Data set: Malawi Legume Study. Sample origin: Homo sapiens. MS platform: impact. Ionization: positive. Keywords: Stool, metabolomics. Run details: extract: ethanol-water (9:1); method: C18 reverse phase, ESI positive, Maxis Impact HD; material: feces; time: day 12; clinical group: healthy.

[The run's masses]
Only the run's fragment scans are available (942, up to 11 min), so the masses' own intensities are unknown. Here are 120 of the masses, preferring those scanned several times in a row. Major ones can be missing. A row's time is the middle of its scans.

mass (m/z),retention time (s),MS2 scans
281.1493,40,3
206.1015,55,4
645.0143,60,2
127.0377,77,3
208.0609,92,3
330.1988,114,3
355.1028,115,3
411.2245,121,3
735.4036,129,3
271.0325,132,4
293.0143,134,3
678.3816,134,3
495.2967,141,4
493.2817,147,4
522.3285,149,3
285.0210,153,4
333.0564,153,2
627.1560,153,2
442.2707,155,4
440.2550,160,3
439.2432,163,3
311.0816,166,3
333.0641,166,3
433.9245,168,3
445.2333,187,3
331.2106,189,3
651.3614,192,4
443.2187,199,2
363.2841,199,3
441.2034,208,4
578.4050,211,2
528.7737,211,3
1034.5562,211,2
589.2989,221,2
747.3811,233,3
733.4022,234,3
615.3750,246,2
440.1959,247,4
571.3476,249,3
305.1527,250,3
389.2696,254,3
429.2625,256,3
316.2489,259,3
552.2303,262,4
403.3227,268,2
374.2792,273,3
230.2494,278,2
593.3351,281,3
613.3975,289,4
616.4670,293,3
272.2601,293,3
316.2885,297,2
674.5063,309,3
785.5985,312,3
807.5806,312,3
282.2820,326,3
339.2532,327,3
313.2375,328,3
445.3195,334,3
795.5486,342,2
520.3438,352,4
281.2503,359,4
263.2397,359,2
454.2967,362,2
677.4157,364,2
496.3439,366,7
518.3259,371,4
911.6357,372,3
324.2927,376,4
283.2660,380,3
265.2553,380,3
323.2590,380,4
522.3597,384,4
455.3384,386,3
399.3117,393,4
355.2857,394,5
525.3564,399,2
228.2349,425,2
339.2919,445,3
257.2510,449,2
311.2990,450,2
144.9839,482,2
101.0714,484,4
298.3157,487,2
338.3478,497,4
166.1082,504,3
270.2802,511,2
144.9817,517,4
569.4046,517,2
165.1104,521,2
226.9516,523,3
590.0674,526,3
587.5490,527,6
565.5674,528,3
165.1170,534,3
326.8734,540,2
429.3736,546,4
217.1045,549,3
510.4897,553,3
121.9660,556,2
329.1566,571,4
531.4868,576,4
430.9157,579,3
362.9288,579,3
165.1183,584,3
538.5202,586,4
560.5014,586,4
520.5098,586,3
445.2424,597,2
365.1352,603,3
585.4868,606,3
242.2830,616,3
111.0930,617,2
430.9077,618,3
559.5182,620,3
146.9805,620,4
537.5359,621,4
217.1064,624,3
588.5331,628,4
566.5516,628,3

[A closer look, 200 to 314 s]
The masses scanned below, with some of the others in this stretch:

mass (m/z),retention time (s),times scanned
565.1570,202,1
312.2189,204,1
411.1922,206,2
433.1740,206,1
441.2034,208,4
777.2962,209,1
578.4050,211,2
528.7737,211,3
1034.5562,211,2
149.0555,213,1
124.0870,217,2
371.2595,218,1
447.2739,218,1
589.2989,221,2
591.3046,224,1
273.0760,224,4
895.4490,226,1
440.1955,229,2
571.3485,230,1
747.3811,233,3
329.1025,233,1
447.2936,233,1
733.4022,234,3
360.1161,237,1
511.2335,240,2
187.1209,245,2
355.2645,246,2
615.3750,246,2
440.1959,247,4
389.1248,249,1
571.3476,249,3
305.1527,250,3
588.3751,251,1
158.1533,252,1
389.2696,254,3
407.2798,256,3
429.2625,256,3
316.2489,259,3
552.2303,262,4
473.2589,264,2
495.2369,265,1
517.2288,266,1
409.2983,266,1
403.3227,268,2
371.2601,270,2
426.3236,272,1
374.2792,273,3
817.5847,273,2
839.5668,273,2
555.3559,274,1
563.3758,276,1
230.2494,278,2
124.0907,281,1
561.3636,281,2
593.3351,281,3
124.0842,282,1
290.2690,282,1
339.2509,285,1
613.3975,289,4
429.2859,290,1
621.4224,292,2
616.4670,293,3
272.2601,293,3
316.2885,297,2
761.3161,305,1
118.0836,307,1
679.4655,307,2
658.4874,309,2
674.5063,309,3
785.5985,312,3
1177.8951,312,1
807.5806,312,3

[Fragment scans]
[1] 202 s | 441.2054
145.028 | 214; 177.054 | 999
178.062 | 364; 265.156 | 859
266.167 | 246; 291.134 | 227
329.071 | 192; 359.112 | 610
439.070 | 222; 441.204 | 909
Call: Likely Diferuloyl putrescine, COc1cc(C=CC(=O)NCCCCNC(=O)C=Cc2ccc(O)c(OC)c2)ccc1O or a close isomer (C24H28N2O6, [M+H]+). (p = 0.76).
Peak assignments: 145.028 C9H5O2+; 177.054 C10H9O3+; 291.134 C15H19N2O4+; 441.204 precursor
Structure candidates for C24H28N2O6 [M+H]+, most likely first: 47% Diferuloyl putrescine, COc1cc(C=CC(=O)NCCCCNC(=O)C=Cc2ccc(O)c(OC)c2)ccc1O; 10% COc1ccc(C=CC(=O)NCCCCNC(=O)C=Cc2ccc(OC)c(O)c2)cc1O; 3% COc1cc(C=CC(=O)NCCCCNC(=O)C=Cc2cccc(O)c2OC)ccc1O; 40% none of these

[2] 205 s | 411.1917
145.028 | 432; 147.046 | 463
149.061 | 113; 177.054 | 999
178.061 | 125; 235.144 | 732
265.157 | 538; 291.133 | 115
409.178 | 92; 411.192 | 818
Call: [M+H]+ of C23H26N2O5; best candidate, uncertain: COc1cc(C=CC(=O)NCCCCNC(=O)C=Cc2ccc(O)cc2)ccc1O. (p = 0.68). Likely class: Cinnamic acids and derivatives.
Peak assignments: 145.028 C9H5O2+; 147.046 C9H7O2+; 149.061 C9H9O2+; 177.054 C10H9O3+; 235.144 C13H19N2O2+; 291.133 C15H19N2O4+; 411.192 precursor
Structure candidates for C23H26N2O5 [M+H]+, most likely first: 68% COc1cc(C=CC(=O)NCCCCNC(=O)C=Cc2ccc(O)cc2)ccc1O; 4% Coumaroyl feruloylputrescine, COc1cc(C=CC(=O)N(CCCCN)C(=O)C=Cc2ccc(O)cc2)ccc1O; 28% none of these

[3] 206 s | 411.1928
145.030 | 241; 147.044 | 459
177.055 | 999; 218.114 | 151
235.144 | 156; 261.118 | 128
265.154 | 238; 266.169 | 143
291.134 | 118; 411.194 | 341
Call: Best ion formula, uncertain: C23H27N2O5+. (p = 0.60).
Peak assignments: 145.030 C9H5O2+; 147.044 C9H7O2+; 177.055 C10H9O3+; 235.144 C13H19N2O2+; 265.154 C14H21N2O3+; 291.134 C15H19N2O4+; 411.194 precursor
Structure candidates for C23H26N2O5 [M+H]+, most likely first: 40% COc1cc(C=CC(=O)NCCCCNC(=O)C=Cc2ccc(O)cc2)ccc1O; 60% none of these

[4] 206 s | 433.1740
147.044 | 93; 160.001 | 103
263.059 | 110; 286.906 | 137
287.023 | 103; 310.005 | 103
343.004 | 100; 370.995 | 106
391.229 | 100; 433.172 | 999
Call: Comes out with scan 2, and the two masses fit one molecule, C23H26N2O5, as [M+H]+ there and [M+Na]+ here. The ion is then C23H26N2NaO5+.

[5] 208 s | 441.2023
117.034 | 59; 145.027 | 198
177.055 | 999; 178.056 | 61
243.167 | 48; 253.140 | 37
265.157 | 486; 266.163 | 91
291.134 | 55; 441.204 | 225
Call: Likely Diferuloyl putrescine, COc1cc(C=CC(=O)NCCCCNC(=O)C=Cc2ccc(O)c(OC)c2)ccc1O (C24H28N2O6, [M+H]+). (p = 0.76). Likely class: Cinnamic acids and derivatives.
Peak assignments: 117.034 C8H5O+; 145.027 C9H5O2+; 177.055 C10H9O3+ feruloyl acylium; 291.134 C15H19N2O4+ (*C(=O)NCCCCNC(=O)C=Cc1ccc(O)c(OC)c1); 441.204 precursor
Structure candidates for C24H28N2O6 [M+H]+, most likely first: 76% Diferuloyl putrescine, COc1cc(C=CC(=O)NCCCCNC(=O)C=Cc2ccc(O)c(OC)c2)ccc1O; 24% none of these

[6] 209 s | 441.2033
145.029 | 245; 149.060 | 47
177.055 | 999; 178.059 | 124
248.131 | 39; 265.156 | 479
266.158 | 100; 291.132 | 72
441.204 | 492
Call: [M+H]+ of C24H28N2O6; best candidate, uncertain: Diferuloyl putrescine, COc1cc(C=CC(=O)NCCCCNC(=O)C=Cc2ccc(O)c(OC)c2)ccc1O. This scan alone may not settle the call. (p = 0.50).
Peak assignments: 145.029 C9H5O2+; 149.060 C9H9O2+; 177.055 C10H9O3+; 291.132 C15H19N2O4+; 441.204 precursor
Structure candidates for C24H28N2O6 [M+H]+, most likely first: 50% Diferuloyl putrescine, COc1cc(C=CC(=O)NCCCCNC(=O)C=Cc2ccc(O)c(OC)c2)ccc1O; 3% COc1cc(C=CC(=O)N(CCCCN)C(=O)C=Cc2ccc(O)c(OC)c2)ccc1O; 3% COc1ccc(C=CC(=O)NCCCCNC(=O)C=Cc2ccc(OC)c(O)c2)cc1O; 44% none of these

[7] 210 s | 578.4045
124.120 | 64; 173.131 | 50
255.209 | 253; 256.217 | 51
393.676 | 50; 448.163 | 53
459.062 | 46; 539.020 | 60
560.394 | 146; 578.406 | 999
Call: Best ion formula, uncertain: C33H56NO7+. This scan alone may not settle the call.

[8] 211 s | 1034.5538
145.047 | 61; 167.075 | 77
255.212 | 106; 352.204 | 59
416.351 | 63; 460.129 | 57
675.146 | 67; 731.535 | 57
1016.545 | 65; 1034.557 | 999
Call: Likely Tomatine, CC1CCC2(NC1)OC1CC3C4CCC5CC(OC6OC(CO)C(OC7OC(CO)C(O)C(OC8OCC(O)C(O)C8O)C7OC7OC(CO)C(O)C(O)C7O)C(O)C6O)CCC5(C)C4CCC3(C)C1C2C or a close isomer (C50H83NO21, [M+H]+).

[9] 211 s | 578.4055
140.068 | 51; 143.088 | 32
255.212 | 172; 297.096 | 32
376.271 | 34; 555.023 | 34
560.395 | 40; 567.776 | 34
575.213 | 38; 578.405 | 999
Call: Best ion formula, uncertain: C33H56NO7+. This scan alone may not settle the call.

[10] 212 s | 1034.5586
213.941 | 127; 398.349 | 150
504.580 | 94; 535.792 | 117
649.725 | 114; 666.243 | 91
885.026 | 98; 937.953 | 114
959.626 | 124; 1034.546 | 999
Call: Best ion formula, uncertain: C50H84NO21+.

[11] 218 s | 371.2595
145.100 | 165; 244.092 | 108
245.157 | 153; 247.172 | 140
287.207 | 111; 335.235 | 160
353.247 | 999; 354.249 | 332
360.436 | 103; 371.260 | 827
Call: Best ion formula, uncertain: C24H35O3+. (p = 0.56).
Peak assignments: 145.100 C11H13+; 247.172 C16H23O2+; 335.235 C24H31O+ (2 H2O lost); 353.247 C24H33O2+ (H2O lost); 371.260 precursor

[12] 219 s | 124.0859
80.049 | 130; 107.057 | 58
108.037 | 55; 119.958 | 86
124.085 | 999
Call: Best ion formula, uncertain: C6H10N3+.

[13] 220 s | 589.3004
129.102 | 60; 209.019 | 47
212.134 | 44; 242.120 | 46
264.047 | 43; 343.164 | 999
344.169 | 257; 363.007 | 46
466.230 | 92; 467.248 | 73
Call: [M+H]+ of C33H40N4O6; best candidate, uncertain: C=CC1=C(C)C(CC2=NC(=Cc3[nH]c(CC4NC(=O)C(C)=C4CC)c(C)c3CCC(=O)O)C(CCC(=O)O)=C2C)NC1=O. (p = 0.54).
Peak assignments: 129.102 C6H13N2O+; 209.019 C8H5N2O5+; 242.120 C15H16NO2+; 466.230 C26H32N3O5+
Structure candidates for C33H40N4O6 [M+H]+, most likely first: 54% C=CC1=C(C)C(CC2=NC(=Cc3[nH]c(CC4NC(=O)C(C)=C4CC)c(C)c3CCC(=O)O)C(CCC(=O)O)=C2C)NC1=O; 46% none of these

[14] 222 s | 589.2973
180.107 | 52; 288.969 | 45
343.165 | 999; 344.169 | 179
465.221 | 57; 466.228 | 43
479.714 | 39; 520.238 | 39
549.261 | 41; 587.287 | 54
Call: [M+H]+ of C33H40N4O6; best candidate, uncertain: C=CC1=C(C)C(CC2=NC(=Cc3[nH]c(CC4NC(=O)C(C)=C4CC)c(C)c3CCC(=O)O)C(CCC(=O)O)=C2C)NC1=O. (p = 0.55). Likely class: Tetrapyrroles and derivatives.
Peak assignments: 465.221 C30H29N2O3+; 466.228 C27H32NO6+
Structure candidates for C33H40N4O6 [M+H]+, most likely first: 55% C=CC1=C(C)C(CC2=NC(=Cc3[nH]c(CC4NC(=O)C(C)=C4CC)c(C)c3CCC(=O)O)C(CCC(=O)O)=C2C)NC1=O; 45% none of these

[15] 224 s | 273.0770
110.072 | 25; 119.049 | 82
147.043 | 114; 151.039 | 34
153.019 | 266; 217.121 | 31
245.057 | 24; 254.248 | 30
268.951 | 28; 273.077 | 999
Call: Ion C15H13O5+, likely [M+H]+ of C15H12O5; structure open. (p = 0.72).
Peak assignments: 119.049 C8H7O+; 147.043 C9H7O2+; 151.039 C8H7O3+; 153.019 C7H5O4+; 273.077 precursor
Structure candidates for C15H12O5 [M+H]+, most likely first: 28% Naringenin chalcone, O=C(C=Cc1ccc(O)cc1)c1c(O)cc(O)cc1O; 9% 5,7,3'-Trihydroxyflavanone, O=C1CC(c2cccc(O)c2)Oc2cc(O)cc(O)c21; 4% naringenin, O=C1CC(c2ccc(O)cc2)Oc2cc(O)cc(O)c21; 59% none of these

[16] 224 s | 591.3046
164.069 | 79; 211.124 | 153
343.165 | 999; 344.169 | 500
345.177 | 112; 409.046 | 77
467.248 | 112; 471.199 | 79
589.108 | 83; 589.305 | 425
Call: Best ion formula, uncertain: C33H41N4O6+. The selected precursor is its M+2 isotope peak. (p = 0.52)

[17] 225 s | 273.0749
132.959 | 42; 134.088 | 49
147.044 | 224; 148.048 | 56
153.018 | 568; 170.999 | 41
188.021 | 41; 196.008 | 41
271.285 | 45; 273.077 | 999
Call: Ion C15H13O5+, likely [M+H]+ of C15H12O5; structure open. (p = 0.72).
Peak assignments: 147.044 C9H7O2+; 153.018 C7H5O4+; 273.077 precursor
Structure candidates for C15H12O5 [M+H]+, most likely first: 12% Naringenin chalcone, O=C(C=Cc1ccc(O)cc1)c1c(O)cc(O)cc1O; 7% naringenin, O=C1CC(c2ccc(O)cc2)Oc2cc(O)cc(O)c21; 81% none of these

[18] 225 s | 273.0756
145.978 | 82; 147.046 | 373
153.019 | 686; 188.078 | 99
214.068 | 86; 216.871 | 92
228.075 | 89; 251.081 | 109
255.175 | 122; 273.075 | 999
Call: Composition C15H13O5+; not identified further.

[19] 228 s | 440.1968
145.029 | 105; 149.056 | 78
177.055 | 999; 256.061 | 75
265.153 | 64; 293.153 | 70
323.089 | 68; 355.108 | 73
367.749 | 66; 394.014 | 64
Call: Best ion formula, uncertain: C21H30NO9+. This scan alone may not settle the call. (p = 0.67).
Peak assignments: 145.029 C9H5O2+; 177.055 C10H9O3+; 293.153 C20H21O2+; 323.089 C19H15O5+

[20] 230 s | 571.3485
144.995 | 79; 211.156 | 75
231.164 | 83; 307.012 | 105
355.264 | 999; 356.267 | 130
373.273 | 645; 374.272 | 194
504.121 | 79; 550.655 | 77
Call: Composition C30H51O10+; not identified further. This scan alone may not settle the call. Much of the strong signal is not assigned to this ion.

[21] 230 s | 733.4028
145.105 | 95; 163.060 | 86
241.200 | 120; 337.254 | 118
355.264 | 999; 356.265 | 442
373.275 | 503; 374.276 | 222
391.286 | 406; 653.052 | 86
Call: Best ion formula, uncertain: C36H61O15+. (p = 0.67).
Peak assignments: 163.060 C6H11O5+; 337.254 C24H33O+; 355.264 C24H35O2+; 373.275 C24H37O3+; 391.286 C24H39O4+
Structure candidates for C36H60O15 [M+H]+, most likely first: 15% CC(CCC(=O)O)C1CCC2C3C(OC4OC(CO)C(O)C(O)C4O)CC4CC(O)CCC4(C)C3CC(OC3OC(CO)C(O)C(O)C3O)C12C; 3% CC(CCC(=O)OC1OC(COC2OC(CO)C(O)C(O)C2O)C(O)C(O)C1O)C1CCC2C3C(O)CC4CC(O)CCC4(C)C3CC(O)C12C (in silico); 82% none of these

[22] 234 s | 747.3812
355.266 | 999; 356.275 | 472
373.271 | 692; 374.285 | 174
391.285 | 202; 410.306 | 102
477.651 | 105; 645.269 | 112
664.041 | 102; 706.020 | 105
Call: Best ion formula, uncertain: C36H59O16+. (p = 0.54).
Peak assignments: 355.266 C24H35O2+; 373.271 C24H37O3+; 391.285 C24H39O4+; 645.269 C30H45O15+

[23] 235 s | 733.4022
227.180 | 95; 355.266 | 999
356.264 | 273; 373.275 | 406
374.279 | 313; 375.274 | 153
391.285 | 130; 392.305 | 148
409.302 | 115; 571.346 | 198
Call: Best ion formula, uncertain: C36H61O15+. (p = 0.78).
Peak assignments: 227.180 C17H23+; 355.266 C24H35O2+; 373.275 C24H37O3+; 375.274 C20H39O6+; 391.285 C24H39O4+; 571.346 C30H51O10+
Structure candidates for C36H60O15 [M+H]+, most likely first: 14% CC(CCC(=O)O)C1CCC2C3C(OC4OC(CO)C(O)C(O)C4O)CC4CC(O)CCC4(C)C3CC(OC3OC(CO)C(O)C(O)C3O)C12C; 4% CC(CCC(=O)OCC1(OC2OC(CO)C(O)C(O)C2O)OC(CO)C(O)C1O)C1CCC2C3C(O)CC4CC(O)CCC4(C)C3CC(O)C12C; 3% CC(CCC(=O)OC1OC(COC2OC(CO)C(O)C(O)C2O)C(O)C(O)C1O)C1CCC2C3C(O)CC4CC(O)CCC4(C)C3CC(O)C12C (in silico); 79% none of these

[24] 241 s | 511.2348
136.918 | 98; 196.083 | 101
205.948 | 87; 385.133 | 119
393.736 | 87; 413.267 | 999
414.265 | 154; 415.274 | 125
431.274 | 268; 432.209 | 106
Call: Best ion formula, uncertain: C24H40NaO8S+. (p = 0.86).
Peak assignments: 413.267 C24H38NaO4+ (H2O4S lost); 431.274 C24H40NaO5+ (SO3 lost)

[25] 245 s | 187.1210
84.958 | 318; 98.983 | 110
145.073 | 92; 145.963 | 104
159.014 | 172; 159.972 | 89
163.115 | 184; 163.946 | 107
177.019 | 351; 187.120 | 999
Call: Composition C10H16N2Na+; not identified further. This ion alone may not settle the call. Much of the strong signal is not assigned to this ion.

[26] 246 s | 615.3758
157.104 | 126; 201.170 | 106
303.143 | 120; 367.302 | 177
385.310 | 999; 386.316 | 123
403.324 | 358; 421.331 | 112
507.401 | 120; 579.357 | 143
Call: Ion C32H55O11+, likely [M+H]+ of C32H54O11; structure open. (p = 0.76).
Peak assignments: 303.143 C14H23O7+; 385.310 C26H41O2+; 403.324 C26H43O3+; 421.331 C26H45O4+; 579.357 C32H51O9+ (2 H2O lost)
Structure candidates for C32H54O11 [M+H]+, most likely first: 11% CC(O)C(O)CCC(C)C1CCC2C3C(O)CC4CC(OC5OC(C(=O)O)C(O)C(O)C5O)CCC4(C)C3CC(O)C12C (in silico); 89% none of these

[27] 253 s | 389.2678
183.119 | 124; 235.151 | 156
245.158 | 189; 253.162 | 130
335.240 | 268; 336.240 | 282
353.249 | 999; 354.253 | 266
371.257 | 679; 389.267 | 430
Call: Composition C24H37O4+; not identified further. (p = 1.00). Likely class: Steroids and steroid derivatives.
Peak assignments: 183.119 C14H15+; 335.240 C24H31O+ (3 H2O lost); 353.249 C24H33O2+ (2 H2O lost); 371.257 C24H35O3+ (H2O lost); 389.267 precursor
Structure candidates, most likely first: 12% 3,12-Diketocholanic acid, CC(CCC(=O)O)C1CCC2C3CCC4CC(=O)CCC4(C)C3CC(=O)C12C as [M+H]+; 7% 3,7-Diketocholanic acid, CC(CCC(=O)O)C1CCC2C3C(=O)CC4CC(=O)CCC4(C)C3CCC12C as [M+H]+; 3% 7-Ketodeoxycholic acid, CC(CCC(=O)O)C1CCC2C3C(=O)CC4CC(O)CCC4(C)C3CC(O)C12C as [M+H-H2O]+; 78% none of these

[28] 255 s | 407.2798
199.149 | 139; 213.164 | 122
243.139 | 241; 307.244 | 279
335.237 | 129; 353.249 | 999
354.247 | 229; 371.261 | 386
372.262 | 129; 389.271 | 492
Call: [M+H]+ of C24H38O5; best candidate, uncertain: 3-alpha-7-beta-12-keto, CC(CCC(=O)O)C1CCC2C3C(O)CC4CC(O)CCC4(C)C3CC(=O)C12C. (p = 0.56). Likely class: Steroids and steroid derivatives.
Peak assignments: 199.149 C15H19+; 213.164 C16H21+; 307.244 C23H31+; 335.237 C24H31O+; 353.249 C24H33O2+ (3 H2O lost); 371.261 C24H35O3+ (2 H2O lost); 389.271 C24H37O4+ (H2O lost)
Structure candidates for C24H38O5 [M+H]+, most likely first: 56% 3-alpha-7-beta-12-keto, CC(CCC(=O)O)C1CCC2C3C(O)CC4CC(O)CCC4(C)C3CC(=O)C12C; 5% 3alpha,12beta-Dihydroxy-11-oxo-5beta-cholan-24-oic Acid, CC(CCC(=O)O)C1CCC2C3CCC4CC(O)CCC4(C)C3C(=O)C(O)C12C; 4% CC(CCC(=O)O)C1CC(=O)C2C3CCC4CC(O)CCC4(C)C3CC(O)C12C; 35% none of these

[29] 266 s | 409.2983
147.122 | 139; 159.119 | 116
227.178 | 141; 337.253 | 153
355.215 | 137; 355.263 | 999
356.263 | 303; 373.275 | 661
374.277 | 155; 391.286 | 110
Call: Composition C24H41O5+; not identified further. (p = 0.92). Likely class: Steroids and steroid derivatives.
Peak assignments: 159.119 C12H15+; 337.253 C24H33O+; 355.263 C24H35O2+ (3 H2O lost); 373.275 C24H37O3+ (2 H2O lost); 391.286 C24H39O4+ (H2O lost)
Structure candidates for C24H40O5 [M+H]+, most likely first: 11% Muricholic acid, CC(CCC(=O)O)C1CCC2C3C(O)C(O)C4CC(O)CCC4(C)C3CCC12C; 3% cholic acid, CC(CCC(=O)O)C1CCC2C3C(O)CC4CC(O)CCC4(C)C3CC(O)C12C; 86% none of these

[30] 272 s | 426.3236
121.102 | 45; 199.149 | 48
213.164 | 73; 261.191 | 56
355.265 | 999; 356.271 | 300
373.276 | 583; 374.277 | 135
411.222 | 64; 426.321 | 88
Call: cholic acid, CC(CCC(=O)O)C1CCC2C3C(O)CC4CC(O)CCC4(C)C3CC(O)C12C or a close isomer (C24H40O5, [M+NH4]+). (p = 0.96).
Peak assignments: 121.102 C9H13+; 199.149 C15H19+; 213.164 C16H21+; 355.265 C24H35O2+; 373.276 C24H37O3+ (2 H2O + NH3 lost); 426.321 precursor
Structure candidates for C24H40O5 [M+NH4]+, most likely first: 44% cholic acid, CC(CCC(=O)O)C1CCC2C3C(O)CC4CC(O)CCC4(C)C3CC(O)C12C; 10% Muricholic acid, CC(CCC(=O)O)C1CCC2C3C(O)C(O)C4CC(O)CCC4(C)C3CCC12C; 7% CC(CCC(=O)O)C1C(O)CC2C3C(O)CC4CCCCC4(C)C3CC(O)C21C; 5% CC(CCC(=O)O)C1CC(O)C2C3CCC4CC(O)CCC4(C)C3C(O)CC12C; 4% 1,3,12-Trihydroxycholan-24-oic acid, CC(CCC(=O)O)C1CCC2C3CCC4CC(O)CC(O)C4(C)C3CC(O)C12C; 30% none of these

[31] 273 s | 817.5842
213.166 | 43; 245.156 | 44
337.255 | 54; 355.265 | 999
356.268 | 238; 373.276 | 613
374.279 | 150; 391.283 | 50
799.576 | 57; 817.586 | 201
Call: Comes out with scan 30, and the two masses fit one molecule, C24H40O5, as [M+NH4]+ there and [2M+H]+ here. So this ion is probably C48H81O10+.
Peak assignments: 213.166 C16H21+; 245.156 C16H21O2+; 355.265 C24H35O2+; 373.276 C24H37O3+; 391.283 C24H39O4+; 799.576 C48H79O9+ (H2O lost); 817.586 precursor

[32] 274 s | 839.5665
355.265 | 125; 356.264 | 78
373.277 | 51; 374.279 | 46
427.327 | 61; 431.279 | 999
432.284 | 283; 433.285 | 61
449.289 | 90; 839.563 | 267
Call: Appears at about the same time as scan 30, and together they fit one molecule, C24H40O5, as [M+NH4]+ there and [2M+Na]+ here. That would make the ion C48H80NaO10+.
Peak assignments: 373.277 C24H37O3+; 839.563 precursor

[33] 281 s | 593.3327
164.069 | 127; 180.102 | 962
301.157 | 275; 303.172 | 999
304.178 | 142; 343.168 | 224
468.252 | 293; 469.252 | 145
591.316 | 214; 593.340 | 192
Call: Ion C33H45N4O6+, likely [M+H]+ of C33H44N4O6; structure open. (p = 0.96). Likely class: Tetrapyrroles and derivatives.
Peak assignments: 180.102 C10H14NO2+; 469.252 C30H33N2O3+; 593.340 precursor
Structure candidates for C33H44N4O6 [M+H]+, most likely first: 47% Urobilinogen, CCC1=C(C)C(Cc2[nH]c(Cc3[nH]c(CC4NC(=O)C(C)=C4CC)c(C)c3CCC(=O)O)c(CCC(=O)O)c2C)NC1=O; 14% CCC1=C(C)C(Cc2[nH]c(Cc3[nH]c(CC4NC(=O)C(CC)=C4C)c(C)c3CCC(=O)O)c(CCC(=O)O)c2C)NC1=O; 39% none of these

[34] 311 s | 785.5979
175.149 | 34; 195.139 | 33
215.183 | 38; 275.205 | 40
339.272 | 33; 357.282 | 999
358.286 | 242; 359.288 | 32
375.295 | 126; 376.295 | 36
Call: Composition C48H81O8+; not identified further. (p = 1.00).
Peak assignments: 357.282 C24H37O2+

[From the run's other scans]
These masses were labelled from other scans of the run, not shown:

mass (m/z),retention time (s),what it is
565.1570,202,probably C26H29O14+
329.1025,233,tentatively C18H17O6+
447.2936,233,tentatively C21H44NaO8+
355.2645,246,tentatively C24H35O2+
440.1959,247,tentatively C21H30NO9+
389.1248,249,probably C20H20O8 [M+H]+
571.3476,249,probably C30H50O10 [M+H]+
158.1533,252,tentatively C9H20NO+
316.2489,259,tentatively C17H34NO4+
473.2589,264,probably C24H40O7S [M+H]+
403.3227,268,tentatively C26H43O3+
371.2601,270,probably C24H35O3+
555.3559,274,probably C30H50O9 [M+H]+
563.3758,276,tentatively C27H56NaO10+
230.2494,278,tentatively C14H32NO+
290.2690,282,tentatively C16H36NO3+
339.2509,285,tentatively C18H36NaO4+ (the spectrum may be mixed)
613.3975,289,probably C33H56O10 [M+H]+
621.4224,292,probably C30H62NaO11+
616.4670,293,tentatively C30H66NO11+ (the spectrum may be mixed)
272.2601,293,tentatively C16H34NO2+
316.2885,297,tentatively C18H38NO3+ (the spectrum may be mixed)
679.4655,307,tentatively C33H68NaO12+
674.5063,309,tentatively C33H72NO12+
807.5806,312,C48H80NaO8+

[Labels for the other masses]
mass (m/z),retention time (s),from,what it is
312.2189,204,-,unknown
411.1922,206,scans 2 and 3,"tentatively COc1cc(C=CC(=O)NCCCCNC(=O)C=Cc2ccc(O)cc2)ccc1O, C23H26N2O5 [M+H]+"
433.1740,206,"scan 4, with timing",probably [M+Na]+ of the molecule that gives 411.1922 (C23H26N2O5)
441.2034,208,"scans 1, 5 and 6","likely Diferuloyl putrescine or an isomer, C24H28N2O6 [M+H]+"
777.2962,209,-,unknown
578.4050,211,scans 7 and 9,tentatively C33H56NO7+
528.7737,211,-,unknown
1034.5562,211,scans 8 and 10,"likely Tomatine or an isomer, C50H83NO21 [M+H]+"
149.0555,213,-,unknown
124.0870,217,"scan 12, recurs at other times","tentatively C6H10N3+ (perhaps background, or a peak's tail)"
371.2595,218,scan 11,tentatively C24H35O3+
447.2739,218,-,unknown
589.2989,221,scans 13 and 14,"tentatively C=CC1=C(C)C(CC2=NC(=Cc3[nH]c(CC4NC(=O)C(C)=C4CC)c(C)c3CCC(=O)O)C(CCC(=O)O)=C2C)NC1=O, C33H40N4O6 [M+H]+"
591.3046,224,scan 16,perhaps an isotope peak of C33H41N4O6+
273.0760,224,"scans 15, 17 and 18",probably C15H12O5 [M+H]+
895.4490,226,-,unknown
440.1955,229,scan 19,tentatively C21H30NO9+
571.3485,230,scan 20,probably C30H51O10+ (the spectrum may be mixed)
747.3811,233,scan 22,tentatively C36H59O16+
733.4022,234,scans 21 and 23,tentatively C36H61O15+
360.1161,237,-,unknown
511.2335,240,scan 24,tentatively C24H40NaO8S+
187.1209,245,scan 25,probably C10H16N2Na+ (the spectrum may be mixed)
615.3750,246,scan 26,probably C32H54O11 [M+H]+
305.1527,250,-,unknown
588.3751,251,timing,probably [M+NH4]+ of the molecule that gives 571.3476 (C30H50O10)
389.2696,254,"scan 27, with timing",probably [M+H-H2O]+ of the molecule that gives 407.2798 (tentatively 3-alpha-7-beta-12-keto)
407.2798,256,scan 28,"tentatively 3-alpha-7-beta-12-keto, C24H38O5 [M+H]+"
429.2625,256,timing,probably [M+Na]+ of the molecule that gives 407.2798 (tentatively 3-alpha-7-beta-12-keto)
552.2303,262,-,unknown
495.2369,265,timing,probably [M+Na]+ of the molecule that gives 473.2589 (C24H40O7S)
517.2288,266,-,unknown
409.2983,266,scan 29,C24H41O5+
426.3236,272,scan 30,"cholic acid or an isomer, C24H40O5 [M+NH4]+"
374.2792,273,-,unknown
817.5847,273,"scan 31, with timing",probably [2M+H]+ of the molecule that gives 426.3236 (cholic acid or an isomer)
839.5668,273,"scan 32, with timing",probably [2M+Na]+ of the molecule that gives 426.3236 (cholic acid or an isomer)
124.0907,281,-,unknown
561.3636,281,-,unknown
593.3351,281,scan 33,probably C33H44N4O6 [M+H]+
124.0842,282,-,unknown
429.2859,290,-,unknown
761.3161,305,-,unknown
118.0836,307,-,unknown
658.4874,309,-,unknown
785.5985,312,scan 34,C48H81O8+
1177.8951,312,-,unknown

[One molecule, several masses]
- At 206 s, 2 masses probably come from one molecule, tentatively COc1cc(C=CC(=O)NCCCCNC(=O)C=Cc2ccc(O)cc2)ccc1O (C23H26N2O5): 411.1922 [M+H]+ and 433.1740 [M+Na]+.
- At 249 s, 2 masses probably come from one molecule, C30H50O10: 571.3476 [M+H]+ and 588.3751 [M+NH4]+.
- At 256 s, 3 masses probably come from one molecule, tentatively 3-alpha-7-beta-12-keto (C24H38O5): 407.2798 [M+H]+, 429.2625 [M+Na]+ and 389.2696 [M+H-H2O]+.
- At 264 s, 2 masses probably come from one molecule, C24H40O7S: 473.2589 [M+H]+ and 495.2369 [M+Na]+.
- At 272 s, 3 masses probably come from one molecule, cholic acid or an isomer (C24H40O5): 426.3236 [M+NH4]+, 817.5847 [2M+H]+ and 839.5668 [2M+Na]+.